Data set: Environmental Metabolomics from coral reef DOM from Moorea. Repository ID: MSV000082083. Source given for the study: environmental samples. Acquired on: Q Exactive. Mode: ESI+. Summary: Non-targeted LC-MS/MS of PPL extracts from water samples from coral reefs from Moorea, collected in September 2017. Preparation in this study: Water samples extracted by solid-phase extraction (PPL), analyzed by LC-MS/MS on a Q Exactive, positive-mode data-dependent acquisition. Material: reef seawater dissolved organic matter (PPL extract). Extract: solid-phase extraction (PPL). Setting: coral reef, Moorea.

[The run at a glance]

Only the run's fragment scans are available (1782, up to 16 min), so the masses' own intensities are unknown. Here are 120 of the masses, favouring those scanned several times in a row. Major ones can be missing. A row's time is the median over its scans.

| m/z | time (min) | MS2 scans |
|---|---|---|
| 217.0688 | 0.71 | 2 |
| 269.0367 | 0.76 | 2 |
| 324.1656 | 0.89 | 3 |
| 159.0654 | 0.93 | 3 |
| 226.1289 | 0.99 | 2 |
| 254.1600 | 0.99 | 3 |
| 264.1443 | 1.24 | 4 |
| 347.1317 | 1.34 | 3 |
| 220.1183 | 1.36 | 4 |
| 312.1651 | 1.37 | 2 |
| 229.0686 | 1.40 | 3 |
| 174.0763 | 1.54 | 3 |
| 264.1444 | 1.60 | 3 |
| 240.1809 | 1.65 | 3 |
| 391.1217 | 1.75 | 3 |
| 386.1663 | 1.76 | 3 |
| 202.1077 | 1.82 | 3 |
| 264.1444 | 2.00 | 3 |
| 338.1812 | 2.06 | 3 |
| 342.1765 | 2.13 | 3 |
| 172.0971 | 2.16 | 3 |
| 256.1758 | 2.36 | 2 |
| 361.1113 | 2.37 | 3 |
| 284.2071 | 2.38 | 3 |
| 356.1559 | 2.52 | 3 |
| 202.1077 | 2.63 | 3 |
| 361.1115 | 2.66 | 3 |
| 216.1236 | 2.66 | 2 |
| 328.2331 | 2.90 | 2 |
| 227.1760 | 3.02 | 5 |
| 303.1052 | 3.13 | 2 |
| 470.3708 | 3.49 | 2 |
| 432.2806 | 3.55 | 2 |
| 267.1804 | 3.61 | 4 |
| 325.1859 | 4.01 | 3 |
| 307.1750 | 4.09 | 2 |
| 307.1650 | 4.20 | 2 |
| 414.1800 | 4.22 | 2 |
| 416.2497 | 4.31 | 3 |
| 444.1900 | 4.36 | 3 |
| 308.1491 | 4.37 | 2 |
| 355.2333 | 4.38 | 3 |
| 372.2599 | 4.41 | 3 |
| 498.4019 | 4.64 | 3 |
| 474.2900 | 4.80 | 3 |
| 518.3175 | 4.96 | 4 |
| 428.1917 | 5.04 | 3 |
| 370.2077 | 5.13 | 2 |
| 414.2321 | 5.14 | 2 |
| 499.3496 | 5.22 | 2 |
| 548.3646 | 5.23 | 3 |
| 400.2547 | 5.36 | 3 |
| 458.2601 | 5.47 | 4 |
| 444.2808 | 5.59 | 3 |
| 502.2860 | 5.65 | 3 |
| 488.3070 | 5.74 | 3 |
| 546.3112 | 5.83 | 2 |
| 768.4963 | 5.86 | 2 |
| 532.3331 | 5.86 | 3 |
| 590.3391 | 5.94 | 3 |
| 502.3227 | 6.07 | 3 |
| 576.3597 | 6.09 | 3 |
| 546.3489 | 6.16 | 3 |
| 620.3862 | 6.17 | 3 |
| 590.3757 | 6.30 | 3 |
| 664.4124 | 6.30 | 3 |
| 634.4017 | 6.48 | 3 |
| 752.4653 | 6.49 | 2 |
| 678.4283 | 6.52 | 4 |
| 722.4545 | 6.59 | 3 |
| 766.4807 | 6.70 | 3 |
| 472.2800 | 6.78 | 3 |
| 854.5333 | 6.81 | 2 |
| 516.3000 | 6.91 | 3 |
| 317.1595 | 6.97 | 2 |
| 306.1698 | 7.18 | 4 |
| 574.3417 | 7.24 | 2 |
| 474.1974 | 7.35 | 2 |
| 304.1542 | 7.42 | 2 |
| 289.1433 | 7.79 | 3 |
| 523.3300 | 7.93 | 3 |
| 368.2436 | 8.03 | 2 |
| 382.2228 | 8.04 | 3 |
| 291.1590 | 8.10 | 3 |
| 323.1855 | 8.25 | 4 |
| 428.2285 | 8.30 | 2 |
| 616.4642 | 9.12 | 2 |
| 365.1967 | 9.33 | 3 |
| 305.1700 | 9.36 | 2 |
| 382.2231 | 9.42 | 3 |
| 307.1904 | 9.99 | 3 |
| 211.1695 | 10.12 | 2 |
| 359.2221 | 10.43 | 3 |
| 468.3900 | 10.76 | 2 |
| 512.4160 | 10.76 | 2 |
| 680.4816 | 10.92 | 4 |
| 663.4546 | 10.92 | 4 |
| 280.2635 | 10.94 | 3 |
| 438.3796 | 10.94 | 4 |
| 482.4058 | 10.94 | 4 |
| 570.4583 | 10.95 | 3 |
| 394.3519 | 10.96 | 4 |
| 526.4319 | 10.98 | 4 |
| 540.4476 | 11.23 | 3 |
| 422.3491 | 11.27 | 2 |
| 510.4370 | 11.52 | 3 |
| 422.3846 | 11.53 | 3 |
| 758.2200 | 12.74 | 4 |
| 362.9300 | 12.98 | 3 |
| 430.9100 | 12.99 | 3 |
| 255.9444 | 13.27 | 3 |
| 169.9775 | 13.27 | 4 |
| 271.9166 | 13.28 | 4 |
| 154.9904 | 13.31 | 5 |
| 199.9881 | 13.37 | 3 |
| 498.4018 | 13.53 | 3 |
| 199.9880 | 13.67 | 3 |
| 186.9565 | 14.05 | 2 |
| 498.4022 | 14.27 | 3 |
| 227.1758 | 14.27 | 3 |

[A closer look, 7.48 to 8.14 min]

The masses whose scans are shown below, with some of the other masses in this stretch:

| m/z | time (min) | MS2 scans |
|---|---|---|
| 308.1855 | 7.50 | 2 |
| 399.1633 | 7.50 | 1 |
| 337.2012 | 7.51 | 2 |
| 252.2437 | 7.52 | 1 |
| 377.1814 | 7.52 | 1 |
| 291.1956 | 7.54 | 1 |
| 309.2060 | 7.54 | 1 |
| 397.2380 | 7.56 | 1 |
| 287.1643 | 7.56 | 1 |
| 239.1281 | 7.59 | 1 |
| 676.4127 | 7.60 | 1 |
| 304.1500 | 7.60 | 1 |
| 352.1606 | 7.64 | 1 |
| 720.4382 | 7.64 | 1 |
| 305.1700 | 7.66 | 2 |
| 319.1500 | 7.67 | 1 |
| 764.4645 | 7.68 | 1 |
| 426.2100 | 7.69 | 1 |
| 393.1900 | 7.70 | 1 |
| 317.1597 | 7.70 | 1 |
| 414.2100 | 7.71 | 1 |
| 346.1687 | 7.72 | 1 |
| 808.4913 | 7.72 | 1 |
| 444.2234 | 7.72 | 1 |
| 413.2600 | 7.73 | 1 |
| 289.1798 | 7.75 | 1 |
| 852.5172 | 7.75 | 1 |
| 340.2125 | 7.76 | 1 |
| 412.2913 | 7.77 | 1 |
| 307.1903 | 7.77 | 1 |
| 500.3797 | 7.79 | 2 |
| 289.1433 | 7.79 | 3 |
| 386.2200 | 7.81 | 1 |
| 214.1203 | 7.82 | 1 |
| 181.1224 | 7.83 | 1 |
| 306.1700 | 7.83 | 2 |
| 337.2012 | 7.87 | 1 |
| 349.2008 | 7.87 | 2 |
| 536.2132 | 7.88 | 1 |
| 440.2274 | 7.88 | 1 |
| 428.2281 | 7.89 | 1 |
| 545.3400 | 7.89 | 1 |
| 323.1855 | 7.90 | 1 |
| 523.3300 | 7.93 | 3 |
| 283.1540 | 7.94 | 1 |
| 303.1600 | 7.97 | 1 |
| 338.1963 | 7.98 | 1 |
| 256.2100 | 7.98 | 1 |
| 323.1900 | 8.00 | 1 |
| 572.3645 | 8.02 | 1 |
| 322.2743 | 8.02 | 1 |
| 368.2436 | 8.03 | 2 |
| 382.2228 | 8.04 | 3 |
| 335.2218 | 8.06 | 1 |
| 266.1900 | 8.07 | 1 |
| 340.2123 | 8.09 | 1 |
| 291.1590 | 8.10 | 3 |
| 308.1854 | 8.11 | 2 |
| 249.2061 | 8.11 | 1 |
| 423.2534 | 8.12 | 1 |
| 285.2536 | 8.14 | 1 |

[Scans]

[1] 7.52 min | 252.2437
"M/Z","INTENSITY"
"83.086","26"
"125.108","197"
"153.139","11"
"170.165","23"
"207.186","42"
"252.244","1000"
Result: Tentatively 2,3-dicyclohexyl-1,1-dimethylguanidine, CN(C)C(=NC1CCCCC1)NC1CCCCC1 (C15H29N3, [M+H]+). Class: Organonitrogen compounds.
Peak assignments: 83.086 C6H11+; 125.108 C7H13N2+; 153.139 C9H17N2+ (C6H13N lost); 170.165 C9H20N3+ (C6H10 lost); 207.186 C13H23N2+ (C2H7N lost); 252.244 precursor
Possible structures for C15H29N3 [M+H]+ (probability): 2,3-dicyclohexyl-1,1-dimethylguanidine, CN(C)C(=NC1CCCCC1)NC1CCCCC1, p=0.51; something else, p=0.49

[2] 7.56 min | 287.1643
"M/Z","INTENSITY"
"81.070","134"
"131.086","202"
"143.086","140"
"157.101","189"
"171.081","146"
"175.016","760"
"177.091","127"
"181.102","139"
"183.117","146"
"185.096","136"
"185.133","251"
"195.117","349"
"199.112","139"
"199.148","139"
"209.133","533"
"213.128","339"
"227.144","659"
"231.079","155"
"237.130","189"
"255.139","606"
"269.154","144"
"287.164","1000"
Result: The ion is C18H23O3+.
Peak assignments: 81.070 C6H9+; 131.086 C10H11+; 143.086 C11H11+; 157.101 C12H13+; 171.081 C12H11O+; 177.091 C11H13O2+; 181.102 C14H13+; 183.117 C14H15+; 185.096 C13H13O+; 185.133 C14H17+; 195.117 C15H15+ (C3H8O3 lost); 199.112 C14H15O+ (C4H8O2 lost); 199.148 C15H19+ (C3H4O3 lost); 209.133 C16H17+ (C2H6O3 lost); 213.128 C15H17O+ (C3H6O2 lost); 227.144 C16H19O+ (C2H4O2 lost); 255.139 C17H19O2+ (CH4O lost); 269.154 C18H21O2+ (H2O lost); 287.164 precursor

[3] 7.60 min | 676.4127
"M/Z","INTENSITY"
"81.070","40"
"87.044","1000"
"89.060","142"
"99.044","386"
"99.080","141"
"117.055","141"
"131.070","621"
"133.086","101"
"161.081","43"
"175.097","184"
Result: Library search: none. Tentative formulas, best first: C30H62NO15+ 0.51. Top candidate: [M+NH4]+ of C30H58O15. Under C30H62NO15+: fragment formulas: 175.097 C8H15O4+, 161.081 C7H13O4+, 133.086 C6H13O3+, 131.070 C6H11O3+, 117.055 C5H9O3+, 99.080 C6H11O+, 99.044 C5H7O2+, 89.060 C4H9O2+, 87.044 C4H7O2+, 81.070 C6H9+.

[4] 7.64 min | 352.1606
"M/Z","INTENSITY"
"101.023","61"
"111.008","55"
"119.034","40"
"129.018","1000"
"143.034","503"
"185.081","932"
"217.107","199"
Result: [M+NH4]+ of C14H22O9; a weak lead is CCCCOC(=O)COC(=O)CC(O)(CC(=O)OC)C(=O)OC or something close to it. Class: Carboxylic acids and derivatives.
Peak assignments: 101.023 C4H5O3+; 111.008 C5H3O3+; 119.034 C4H7O4+; 129.018 C5H5O4+; 143.034 C6H7O4+; 185.081 C9H13O4+; 217.107 C10H17O5+

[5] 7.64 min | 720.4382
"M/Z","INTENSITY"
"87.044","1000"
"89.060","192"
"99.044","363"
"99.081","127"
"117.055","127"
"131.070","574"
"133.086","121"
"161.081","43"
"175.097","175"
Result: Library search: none. Tentative formulas, best first: C32H66NO16+ 0.75. Top candidate: [M+NH4]+ of C32H62O16. Under C32H66NO16+: fragments: 175.097 C8H15O4+, 161.081 C7H13O4+, 133.086 C6H13O3+, 131.070 C6H11O3+, 117.055 C5H9O3+, 99.081 C6H11O+, 99.044 C5H7O2+, 89.060 C4H9O2+, 87.044 C4H7O2+.

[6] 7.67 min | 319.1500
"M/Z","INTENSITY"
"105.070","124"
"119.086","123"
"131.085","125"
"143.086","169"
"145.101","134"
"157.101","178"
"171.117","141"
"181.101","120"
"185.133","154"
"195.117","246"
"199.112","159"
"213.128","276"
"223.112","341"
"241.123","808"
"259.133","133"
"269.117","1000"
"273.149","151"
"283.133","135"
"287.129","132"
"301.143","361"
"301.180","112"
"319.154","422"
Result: Reads as calcium adduct ion (CaC13H29NO3S+).

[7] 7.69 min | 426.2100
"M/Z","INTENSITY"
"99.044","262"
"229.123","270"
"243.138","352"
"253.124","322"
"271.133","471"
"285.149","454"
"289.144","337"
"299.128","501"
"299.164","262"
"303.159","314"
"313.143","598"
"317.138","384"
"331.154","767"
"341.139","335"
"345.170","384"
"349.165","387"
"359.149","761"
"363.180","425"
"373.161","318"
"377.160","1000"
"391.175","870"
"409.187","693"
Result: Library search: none. No formula scored well. Small ions: 99.044 C5H7O2+.

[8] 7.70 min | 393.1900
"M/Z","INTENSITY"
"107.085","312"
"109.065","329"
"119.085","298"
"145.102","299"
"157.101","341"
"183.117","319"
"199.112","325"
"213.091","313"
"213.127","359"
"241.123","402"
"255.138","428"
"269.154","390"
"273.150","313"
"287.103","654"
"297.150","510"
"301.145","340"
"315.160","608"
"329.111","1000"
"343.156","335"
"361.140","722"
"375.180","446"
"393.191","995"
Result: Ion C21H29O7+, likely [M+H]+ of C21H28O7; structure open. A better scan would help confirm this.
Peak assignments: 107.085 C8H11+; 109.065 C7H9O+; 119.085 C9H11+; 145.102 C11H13+; 157.101 C12H13+; 183.117 C14H15+; 199.112 C14H15O+; 213.091 C14H13O2+; 213.127 C15H17O+; 241.123 C16H17O2+; 255.138 C17H19O2+; 269.154 C18H21O2+; 297.150 C19H21O3+; 301.145 C18H21O4+ (C3H8O3 lost); 315.160 C19H23O4+ (C2H6O3 lost); 375.180 C21H27O6+ (H2O lost); 393.191 precursor

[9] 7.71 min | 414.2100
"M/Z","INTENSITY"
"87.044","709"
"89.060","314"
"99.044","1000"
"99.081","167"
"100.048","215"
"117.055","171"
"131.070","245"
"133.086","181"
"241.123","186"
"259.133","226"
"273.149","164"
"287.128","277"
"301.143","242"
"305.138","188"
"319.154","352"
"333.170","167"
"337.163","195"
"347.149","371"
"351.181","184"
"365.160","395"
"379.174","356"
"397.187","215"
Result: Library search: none. No formula scored well. Losses from the precursor: H2O + NH3 to 379.174. Small ions: 133.086 C6H13O3+, 131.070 C6H11O3+, 117.055 C5H9O3+, 99.081 C6H11O+, 99.044 C5H7O2+, 89.060 C4H9O2+, 87.044 C4H7O2+. Commonly read as 133.086 (polyethylene glycol unit), 89.060 (polyethylene glycol unit), though other structures fit.

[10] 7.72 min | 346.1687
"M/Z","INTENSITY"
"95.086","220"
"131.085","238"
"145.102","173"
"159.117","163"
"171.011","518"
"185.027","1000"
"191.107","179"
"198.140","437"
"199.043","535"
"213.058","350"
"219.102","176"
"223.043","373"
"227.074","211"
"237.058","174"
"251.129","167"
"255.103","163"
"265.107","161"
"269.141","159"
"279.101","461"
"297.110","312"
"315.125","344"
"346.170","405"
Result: Best ion formula, uncertain: C16H28NO5S+. A better scan would help confirm this.
Peak assignments: 95.086 C7H11+; 131.085 C10H11+; 145.102 C11H13+; 159.117 C12H15+; 171.011 C7H7O3S+; 185.027 C8H9O3S+; 191.107 C12H15O2+; 198.140 C15H18+•; 199.043 C9H11O3S+; 213.058 C10H13O3S+; 219.102 C13H15O3+; 227.074 C11H15O3S+; 251.129 C14H19O4+; 346.170 precursor

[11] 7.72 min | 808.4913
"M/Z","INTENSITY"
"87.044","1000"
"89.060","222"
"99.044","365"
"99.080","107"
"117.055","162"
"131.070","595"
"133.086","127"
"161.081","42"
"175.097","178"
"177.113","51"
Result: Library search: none. No formula scored well. Small ions: 133.086 C6H13O3+, 131.070 C6H11O3+, 117.055 C5H9O3+, 99.080 C6H11O+, 99.044 C5H7O2+, 89.060 C4H9O2+, 87.044 C4H7O2+. Commonly read as 89.060 (polyethylene glycol unit), though other structures fit.

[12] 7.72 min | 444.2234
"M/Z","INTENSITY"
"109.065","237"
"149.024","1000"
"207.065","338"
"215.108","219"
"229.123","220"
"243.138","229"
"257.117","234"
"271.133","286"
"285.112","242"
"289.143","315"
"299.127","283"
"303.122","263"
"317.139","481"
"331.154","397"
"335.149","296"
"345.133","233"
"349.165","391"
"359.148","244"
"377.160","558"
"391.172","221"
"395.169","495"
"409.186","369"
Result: Ion C21H34NO9+, likely [M+NH4]+ of C21H30O9; structure open.
Peak assignments: 109.065 C7H9O+; 149.024 C8H5O3+; 207.065 C11H11O4+; 229.123 C15H17O2+; 243.138 C16H19O2+; 299.127 C18H19O4+; 317.139 C18H21O5+; 331.154 C19H23O5+; 335.149 C18H23O6+; 345.133 C19H21O6+; 349.165 C19H25O6+; 377.160 C20H25O7+; 409.186 C21H29O8+ (H2O + NH3 lost)

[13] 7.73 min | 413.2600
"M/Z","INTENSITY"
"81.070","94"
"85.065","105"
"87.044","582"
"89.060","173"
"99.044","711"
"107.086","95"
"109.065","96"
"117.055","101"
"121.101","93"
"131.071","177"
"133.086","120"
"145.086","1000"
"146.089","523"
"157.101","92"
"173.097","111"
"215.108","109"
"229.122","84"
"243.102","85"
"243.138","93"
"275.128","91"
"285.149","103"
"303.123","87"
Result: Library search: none. No formula scored well. Small ions: 157.101 C12H13+, 145.086 C7H13O3+, 133.086 C6H13O3+, 131.071 C6H11O3+, 121.101 C9H13+, 117.055 C5H9O3+, 109.065 C7H9O+, 107.086 C8H11+, 99.044 C5H7O2+, 89.060 C4H9O2+, 87.044 C4H7O2+, 85.065 C5H9O+, 81.070 C6H9+. Commonly read as 89.060 (polyethylene glycol unit), though other structures fit.

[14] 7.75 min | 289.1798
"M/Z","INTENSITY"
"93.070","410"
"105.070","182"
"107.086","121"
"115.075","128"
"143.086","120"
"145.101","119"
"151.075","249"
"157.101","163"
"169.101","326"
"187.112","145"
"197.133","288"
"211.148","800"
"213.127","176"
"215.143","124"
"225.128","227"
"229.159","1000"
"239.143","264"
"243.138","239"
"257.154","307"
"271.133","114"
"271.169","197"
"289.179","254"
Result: The ion is C18H25O3+.
Peak assignments: 93.070 C7H9+; 105.070 C8H9+; 107.086 C8H11+; 115.075 C6H11O2+; 143.086 C11H11+; 145.101 C11H13+; 151.075 C9H11O2+; 157.101 C12H13+; 169.101 C13H13+; 187.112 C13H15O+; 197.133 C15H17+ (C3H8O3 lost); 211.148 C16H19+ (C2H6O3 lost); 213.127 C15H17O+ (C3H8O2 lost); 215.143 C15H19O+ (C3H6O2 lost); 225.128 C16H17O+; 229.159 C16H21O+ (C2H4O2 lost); 239.143 C17H19O+; 243.138 C16H19O2+ (C2H6O lost); 257.154 C17H21O2+ (CH4O lost); 271.169 C18H23O2+ (H2O lost); 289.179 precursor

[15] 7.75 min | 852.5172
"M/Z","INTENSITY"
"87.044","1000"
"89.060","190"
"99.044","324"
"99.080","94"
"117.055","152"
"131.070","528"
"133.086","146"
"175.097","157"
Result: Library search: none. No formula scored well. Small ions: 133.086 C6H13O3+, 131.070 C6H11O3+, 117.055 C5H9O3+, 99.080 C6H11O+, 99.044 C5H7O2+, 89.060 C4H9O2+, 87.044 C4H7O2+. Commonly read as 89.060 (polyethylene glycol unit), though other structures fit.

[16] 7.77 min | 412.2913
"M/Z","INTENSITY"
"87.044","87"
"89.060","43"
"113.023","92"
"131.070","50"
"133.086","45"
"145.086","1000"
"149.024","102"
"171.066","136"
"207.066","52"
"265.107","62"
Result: Ion C19H42NO8+, likely [M+NH4]+ of C19H38O8; structure open.
Peak assignments: 87.044 C4H7O2+; 89.060 C4H9O2+; 113.023 C5H5O3+; 131.070 C6H11O3+; 133.086 C6H13O3+; 145.086 C7H13O3+; 149.024 C8H5O3+; 171.066 C8H11O4+

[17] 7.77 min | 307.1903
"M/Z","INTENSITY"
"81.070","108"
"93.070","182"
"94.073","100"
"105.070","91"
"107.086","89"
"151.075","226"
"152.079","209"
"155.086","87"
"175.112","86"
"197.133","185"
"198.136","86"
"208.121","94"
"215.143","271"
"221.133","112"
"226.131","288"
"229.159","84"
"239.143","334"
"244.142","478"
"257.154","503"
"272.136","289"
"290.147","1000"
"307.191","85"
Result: The ion is C18H27O4+. A better scan would help confirm this. Much of the strong signal is not assigned to this ion.

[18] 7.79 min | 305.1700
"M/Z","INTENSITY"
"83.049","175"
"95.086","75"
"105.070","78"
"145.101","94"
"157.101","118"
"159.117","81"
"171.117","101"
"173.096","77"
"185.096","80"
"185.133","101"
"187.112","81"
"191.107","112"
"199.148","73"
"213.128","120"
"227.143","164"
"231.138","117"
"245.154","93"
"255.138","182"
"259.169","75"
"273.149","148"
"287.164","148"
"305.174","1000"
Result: Reads as calcium adduct ion (CaC13H31NO2S+).

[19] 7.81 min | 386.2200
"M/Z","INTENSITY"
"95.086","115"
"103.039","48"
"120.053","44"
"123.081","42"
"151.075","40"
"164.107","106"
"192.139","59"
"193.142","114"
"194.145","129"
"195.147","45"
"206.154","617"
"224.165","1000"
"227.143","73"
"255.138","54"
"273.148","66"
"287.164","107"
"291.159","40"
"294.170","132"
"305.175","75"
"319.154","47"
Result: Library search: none. No formula scored well. Small ions: 164.107 C10H14NO+, 95.086 C7H11+.

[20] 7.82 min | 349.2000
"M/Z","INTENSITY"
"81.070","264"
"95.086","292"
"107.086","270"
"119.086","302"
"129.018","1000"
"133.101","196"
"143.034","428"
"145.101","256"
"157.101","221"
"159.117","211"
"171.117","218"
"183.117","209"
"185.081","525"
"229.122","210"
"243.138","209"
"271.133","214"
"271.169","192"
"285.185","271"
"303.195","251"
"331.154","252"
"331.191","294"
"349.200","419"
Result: Ion C20H29O5+, likely [M+H]+ of C20H28O5; structure open. A better scan would help confirm this.
Peak assignments: 81.070 C6H9+; 95.086 C7H11+; 107.086 C8H11+; 119.086 C9H11+; 129.018 C5H5O4+; 133.101 C10H13+; 143.034 C6H7O4+; 145.101 C11H13+; 157.101 C12H13+; 159.117 C12H15+; 171.117 C13H15+; 183.117 C14H15+; 185.081 C9H13O4+; 229.122 C15H17O2+; 243.138 C16H19O2+; 271.133 C17H19O3+; 271.169 C18H23O2+ (C2H6O3 lost); 285.185 C19H25O2+ (CH2O2 + H2O lost); 303.195 C19H27O3+ (CH2O2 lost); 331.191 C20H27O4+ (H2O lost); 349.200 precursor

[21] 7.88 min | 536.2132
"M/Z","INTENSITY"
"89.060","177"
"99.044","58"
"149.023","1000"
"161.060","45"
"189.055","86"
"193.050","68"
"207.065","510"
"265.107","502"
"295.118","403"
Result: Ion C26H34NO11+, likely [M+NH4]+ of C26H30O11; structure open.
Peak assignments: 89.060 C4H9O2+; 99.044 C5H7O2+; 149.023 C8H5O3+; 161.060 C10H9O2+; 189.055 C11H9O3+; 193.050 C10H9O4+; 207.065 C11H11O4+; 265.107 C14H17O5+; 295.118 C15H19O6+

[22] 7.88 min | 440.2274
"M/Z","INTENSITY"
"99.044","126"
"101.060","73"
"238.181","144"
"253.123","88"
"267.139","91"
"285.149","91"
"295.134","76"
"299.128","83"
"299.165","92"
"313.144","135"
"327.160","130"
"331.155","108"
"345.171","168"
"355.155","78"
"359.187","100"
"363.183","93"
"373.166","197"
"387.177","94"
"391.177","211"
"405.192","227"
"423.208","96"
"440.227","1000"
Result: The ion is C22H34NO8+.
Peak assignments: 99.044 C5H7O2+; 101.060 C5H9O2+; 238.181 C14H24NO2+; 295.134 C19H19O3+; 299.165 C19H23O3+; 313.144 C19H21O4+; 327.160 C20H23O4+; 331.155 C19H23O5+; 345.171 C20H25O5+; 355.155 C21H23O5+; 373.166 C21H25O6+; 405.192 C22H29O7+ (H2O + NH3 lost); 440.227 precursor

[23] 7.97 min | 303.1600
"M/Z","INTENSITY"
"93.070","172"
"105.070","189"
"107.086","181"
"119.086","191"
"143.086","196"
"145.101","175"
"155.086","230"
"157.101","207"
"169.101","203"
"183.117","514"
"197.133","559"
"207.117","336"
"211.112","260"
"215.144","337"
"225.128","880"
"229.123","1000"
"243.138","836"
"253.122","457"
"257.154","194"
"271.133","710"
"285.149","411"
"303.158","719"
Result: The ion is C18H23O4+.
Peak assignments: 93.070 C7H9+; 105.070 C8H9+; 107.086 C8H11+; 119.086 C9H11+; 143.086 C11H11+; 145.101 C11H13+; 155.086 C12H11+; 157.101 C12H13+; 169.101 C13H13+; 183.117 C14H15+; 197.133 C15H17+; 207.117 C16H15+; 211.112 C15H15O+ (C3H8O3 lost); 215.144 C15H19O+ (C3H4O3 lost); 225.128 C16H17O+ (C2H6O3 lost); 229.123 C15H17O2+ (C3H6O2 lost); 243.138 C16H19O2+ (C2H4O2 lost); 253.122 C17H17O2+; 257.154 C17H21O2+ (CH2O2 lost); 271.133 C17H19O3+ (CH4O lost); 285.149 C18H21O3+ (H2O lost); 303.158 precursor

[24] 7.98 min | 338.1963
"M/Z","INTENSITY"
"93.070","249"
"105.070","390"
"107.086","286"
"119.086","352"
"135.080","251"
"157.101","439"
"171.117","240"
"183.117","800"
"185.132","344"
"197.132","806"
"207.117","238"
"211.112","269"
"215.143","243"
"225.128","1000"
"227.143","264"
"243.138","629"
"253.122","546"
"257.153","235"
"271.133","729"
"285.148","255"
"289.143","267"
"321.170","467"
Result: The ion is C18H28NO5+.
Peak assignments: 93.070 C7H9+; 105.070 C8H9+; 107.086 C8H11+; 119.086 C9H11+; 135.080 C9H11O+; 157.101 C12H13+; 171.117 C13H15+; 183.117 C14H15+; 185.132 C14H17+; 197.132 C15H17+; 207.117 C16H15+; 211.112 C15H15O+; 215.143 C15H19O+; 225.128 C16H17O+; 227.143 C16H19O+; 243.138 C16H19O2+; 253.122 C17H17O2+; 257.153 C17H21O2+; 271.133 C17H19O3+; 285.148 C18H21O3+ (2 H2O + NH3 lost); 289.143 C17H21O4+; 321.170 C18H25O5+ (NH3 lost)

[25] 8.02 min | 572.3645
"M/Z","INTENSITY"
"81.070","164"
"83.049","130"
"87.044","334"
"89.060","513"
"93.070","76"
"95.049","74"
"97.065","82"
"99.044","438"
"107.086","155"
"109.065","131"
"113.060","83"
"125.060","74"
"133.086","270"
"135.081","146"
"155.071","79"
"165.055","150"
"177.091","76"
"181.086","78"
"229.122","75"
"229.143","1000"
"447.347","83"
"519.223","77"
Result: Best ion formula, uncertain: C26H54NO12+.
Peak assignments: 81.070 C6H9+; 83.049 C5H7O+; 87.044 C4H7O2+; 89.060 C4H9O2+; 93.070 C7H9+; 95.049 C6H7O+; 97.065 C6H9O+; 99.044 C5H7O2+; 107.086 C8H11+; 109.065 C7H9O+; 113.060 C6H9O2+; 125.060 C7H9O2+; 133.086 C6H13O3+; 135.081 C9H11O+; 155.071 C8H11O3+; 165.055 C9H9O3+; 177.091 C11H13O2+; 181.086 C10H13O3+; 229.122 C15H17O2+; 229.143 C12H21O4+

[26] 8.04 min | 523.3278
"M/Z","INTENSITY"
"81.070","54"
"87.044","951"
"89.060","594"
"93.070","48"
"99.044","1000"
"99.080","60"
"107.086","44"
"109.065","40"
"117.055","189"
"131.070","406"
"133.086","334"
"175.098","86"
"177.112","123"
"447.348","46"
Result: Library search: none. Tentative formulas, best first: C29H47O8+ 0.64. Under C29H47O8+: assigned product ions: 175.098 C8H15O4+, 131.070 C6H11O3+, 117.055 C5H9O3+, 109.065 C7H9O+, 107.086 C8H11+, 99.080 C6H11O+, 99.044 C5H7O2+, 93.070 C7H9+, 87.044 C4H7O2+, 81.070 C6H9+.

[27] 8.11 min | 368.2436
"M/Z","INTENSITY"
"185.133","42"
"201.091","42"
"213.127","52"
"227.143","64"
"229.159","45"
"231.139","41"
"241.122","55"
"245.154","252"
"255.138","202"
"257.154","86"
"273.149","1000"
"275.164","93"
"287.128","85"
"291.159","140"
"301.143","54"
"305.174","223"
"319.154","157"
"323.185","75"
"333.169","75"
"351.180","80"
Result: Ion C20H34NO5+, likely [M+NH4]+ of C20H30O5; structure open.
Peak assignments: 185.133 C14H17+; 201.091 C13H13O2+; 255.138 C17H19O2+; 257.154 C17H21O2+; 273.149 C17H21O3+; 275.164 C17H23O3+; 291.159 C17H23O4+; 305.174 C18H25O4+; 323.185 C18H27O5+ (C2H7N lost)

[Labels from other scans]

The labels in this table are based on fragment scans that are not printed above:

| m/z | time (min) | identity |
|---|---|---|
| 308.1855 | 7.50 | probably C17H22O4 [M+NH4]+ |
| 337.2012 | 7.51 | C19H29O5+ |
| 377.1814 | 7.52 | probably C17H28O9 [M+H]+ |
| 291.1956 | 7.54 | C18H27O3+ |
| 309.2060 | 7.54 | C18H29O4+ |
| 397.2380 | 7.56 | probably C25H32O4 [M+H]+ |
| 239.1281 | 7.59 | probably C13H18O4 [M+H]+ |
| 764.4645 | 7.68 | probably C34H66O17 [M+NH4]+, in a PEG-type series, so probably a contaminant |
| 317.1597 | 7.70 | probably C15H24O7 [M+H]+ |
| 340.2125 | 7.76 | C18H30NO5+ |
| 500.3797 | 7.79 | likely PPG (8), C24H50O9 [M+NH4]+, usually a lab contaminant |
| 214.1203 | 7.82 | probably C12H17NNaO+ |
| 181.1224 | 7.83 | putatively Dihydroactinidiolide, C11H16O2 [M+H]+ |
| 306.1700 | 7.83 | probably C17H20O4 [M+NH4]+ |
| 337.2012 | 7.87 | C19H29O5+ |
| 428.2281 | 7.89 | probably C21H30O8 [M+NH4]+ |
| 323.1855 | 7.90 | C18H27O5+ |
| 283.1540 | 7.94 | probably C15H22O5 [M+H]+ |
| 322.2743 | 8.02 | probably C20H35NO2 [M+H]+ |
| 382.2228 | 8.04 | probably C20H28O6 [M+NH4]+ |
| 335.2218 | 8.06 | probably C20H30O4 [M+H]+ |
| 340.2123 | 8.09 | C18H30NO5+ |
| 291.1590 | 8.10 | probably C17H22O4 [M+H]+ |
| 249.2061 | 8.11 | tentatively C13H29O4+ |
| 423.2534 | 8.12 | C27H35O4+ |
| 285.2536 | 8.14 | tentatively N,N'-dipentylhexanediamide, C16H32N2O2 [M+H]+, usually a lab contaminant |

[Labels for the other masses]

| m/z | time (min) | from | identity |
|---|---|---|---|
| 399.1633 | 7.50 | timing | probably [M+Na]+ of the molecule that gives 377.1814 (C17H28O9) |
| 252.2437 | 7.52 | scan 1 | tentatively 2,3-dicyclohexyl-1,1-dimethylguanidine, C15H29N3 [M+H]+, usually a lab contaminant |
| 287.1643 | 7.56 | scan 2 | C18H23O3+ |
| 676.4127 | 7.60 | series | likely a PEG-type polymer or detergent, in a series 44.026 Da apart in neutral mass |
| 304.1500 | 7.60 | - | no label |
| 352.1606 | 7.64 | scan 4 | tentatively CCCCOC(=O)COC(=O)CC(O)(CC(=O)OC)C(=O)OC or an isomer, C14H22O9 [M+NH4]+, usually a lab contaminant |
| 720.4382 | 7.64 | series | likely a PEG-type polymer or detergent, in a series 44.026 Da apart in neutral mass |
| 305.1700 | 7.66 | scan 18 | probably a calcium adduct ion |
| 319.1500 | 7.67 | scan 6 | probably a calcium adduct ion |
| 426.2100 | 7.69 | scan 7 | no label |
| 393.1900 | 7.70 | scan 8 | probably C21H28O7 [M+H]+ |
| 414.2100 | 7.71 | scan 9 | no label |
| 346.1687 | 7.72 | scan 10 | tentatively C16H28NO5S+ |
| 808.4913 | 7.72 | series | likely a PEG-type polymer or detergent, in a series 44.026 Da apart in neutral mass |
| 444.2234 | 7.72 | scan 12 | probably C21H30O9 [M+NH4]+ |
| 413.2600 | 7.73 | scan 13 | no label |
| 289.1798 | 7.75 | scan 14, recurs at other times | C18H25O3+ (perhaps background, or a peak's tail) |
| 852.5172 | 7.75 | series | likely a PEG-type polymer or detergent, in a series 44.026 Da apart in neutral mass |
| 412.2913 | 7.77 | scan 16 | probably C19H38O8 [M+NH4]+ |
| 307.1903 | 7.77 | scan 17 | probably C18H27O4+ (the spectrum may be mixed) |
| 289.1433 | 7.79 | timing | probably [M+H]+ of the molecule that gives 306.1700 (C17H20O4) |
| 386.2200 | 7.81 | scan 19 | no label |
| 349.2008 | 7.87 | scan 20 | probably C20H28O5 [M+H]+ |
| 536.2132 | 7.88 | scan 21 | probably C26H30O11 [M+NH4]+ |
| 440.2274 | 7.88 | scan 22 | C22H34NO8+ |
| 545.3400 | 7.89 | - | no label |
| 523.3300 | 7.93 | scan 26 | no label |
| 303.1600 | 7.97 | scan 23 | C18H23O4+ |
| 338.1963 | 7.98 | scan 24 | C18H28NO5+ |
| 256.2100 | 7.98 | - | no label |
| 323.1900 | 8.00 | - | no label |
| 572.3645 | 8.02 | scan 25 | tentatively C26H54NO12+ |
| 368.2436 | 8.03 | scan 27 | probably C20H30O5 [M+NH4]+ |
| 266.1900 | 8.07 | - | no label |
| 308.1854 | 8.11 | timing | probably [M+NH4]+ of the molecule that gives 291.1590 (C17H22O4) |

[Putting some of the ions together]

- At 7.52 min, 2 masses probably come from one molecule, C17H28O9: 377.1814 [M+H]+ and 399.1633 [M+Na]+.
- At 7.83 min, 2 masses probably come from one molecule, C17H20O4: 306.1700 [M+NH4]+ and 289.1433 [M+H]+.
- At 8.10 min, 2 masses probably come from one molecule, C17H22O4: 291.1590 [M+H]+ and 308.1854 [M+NH4]+.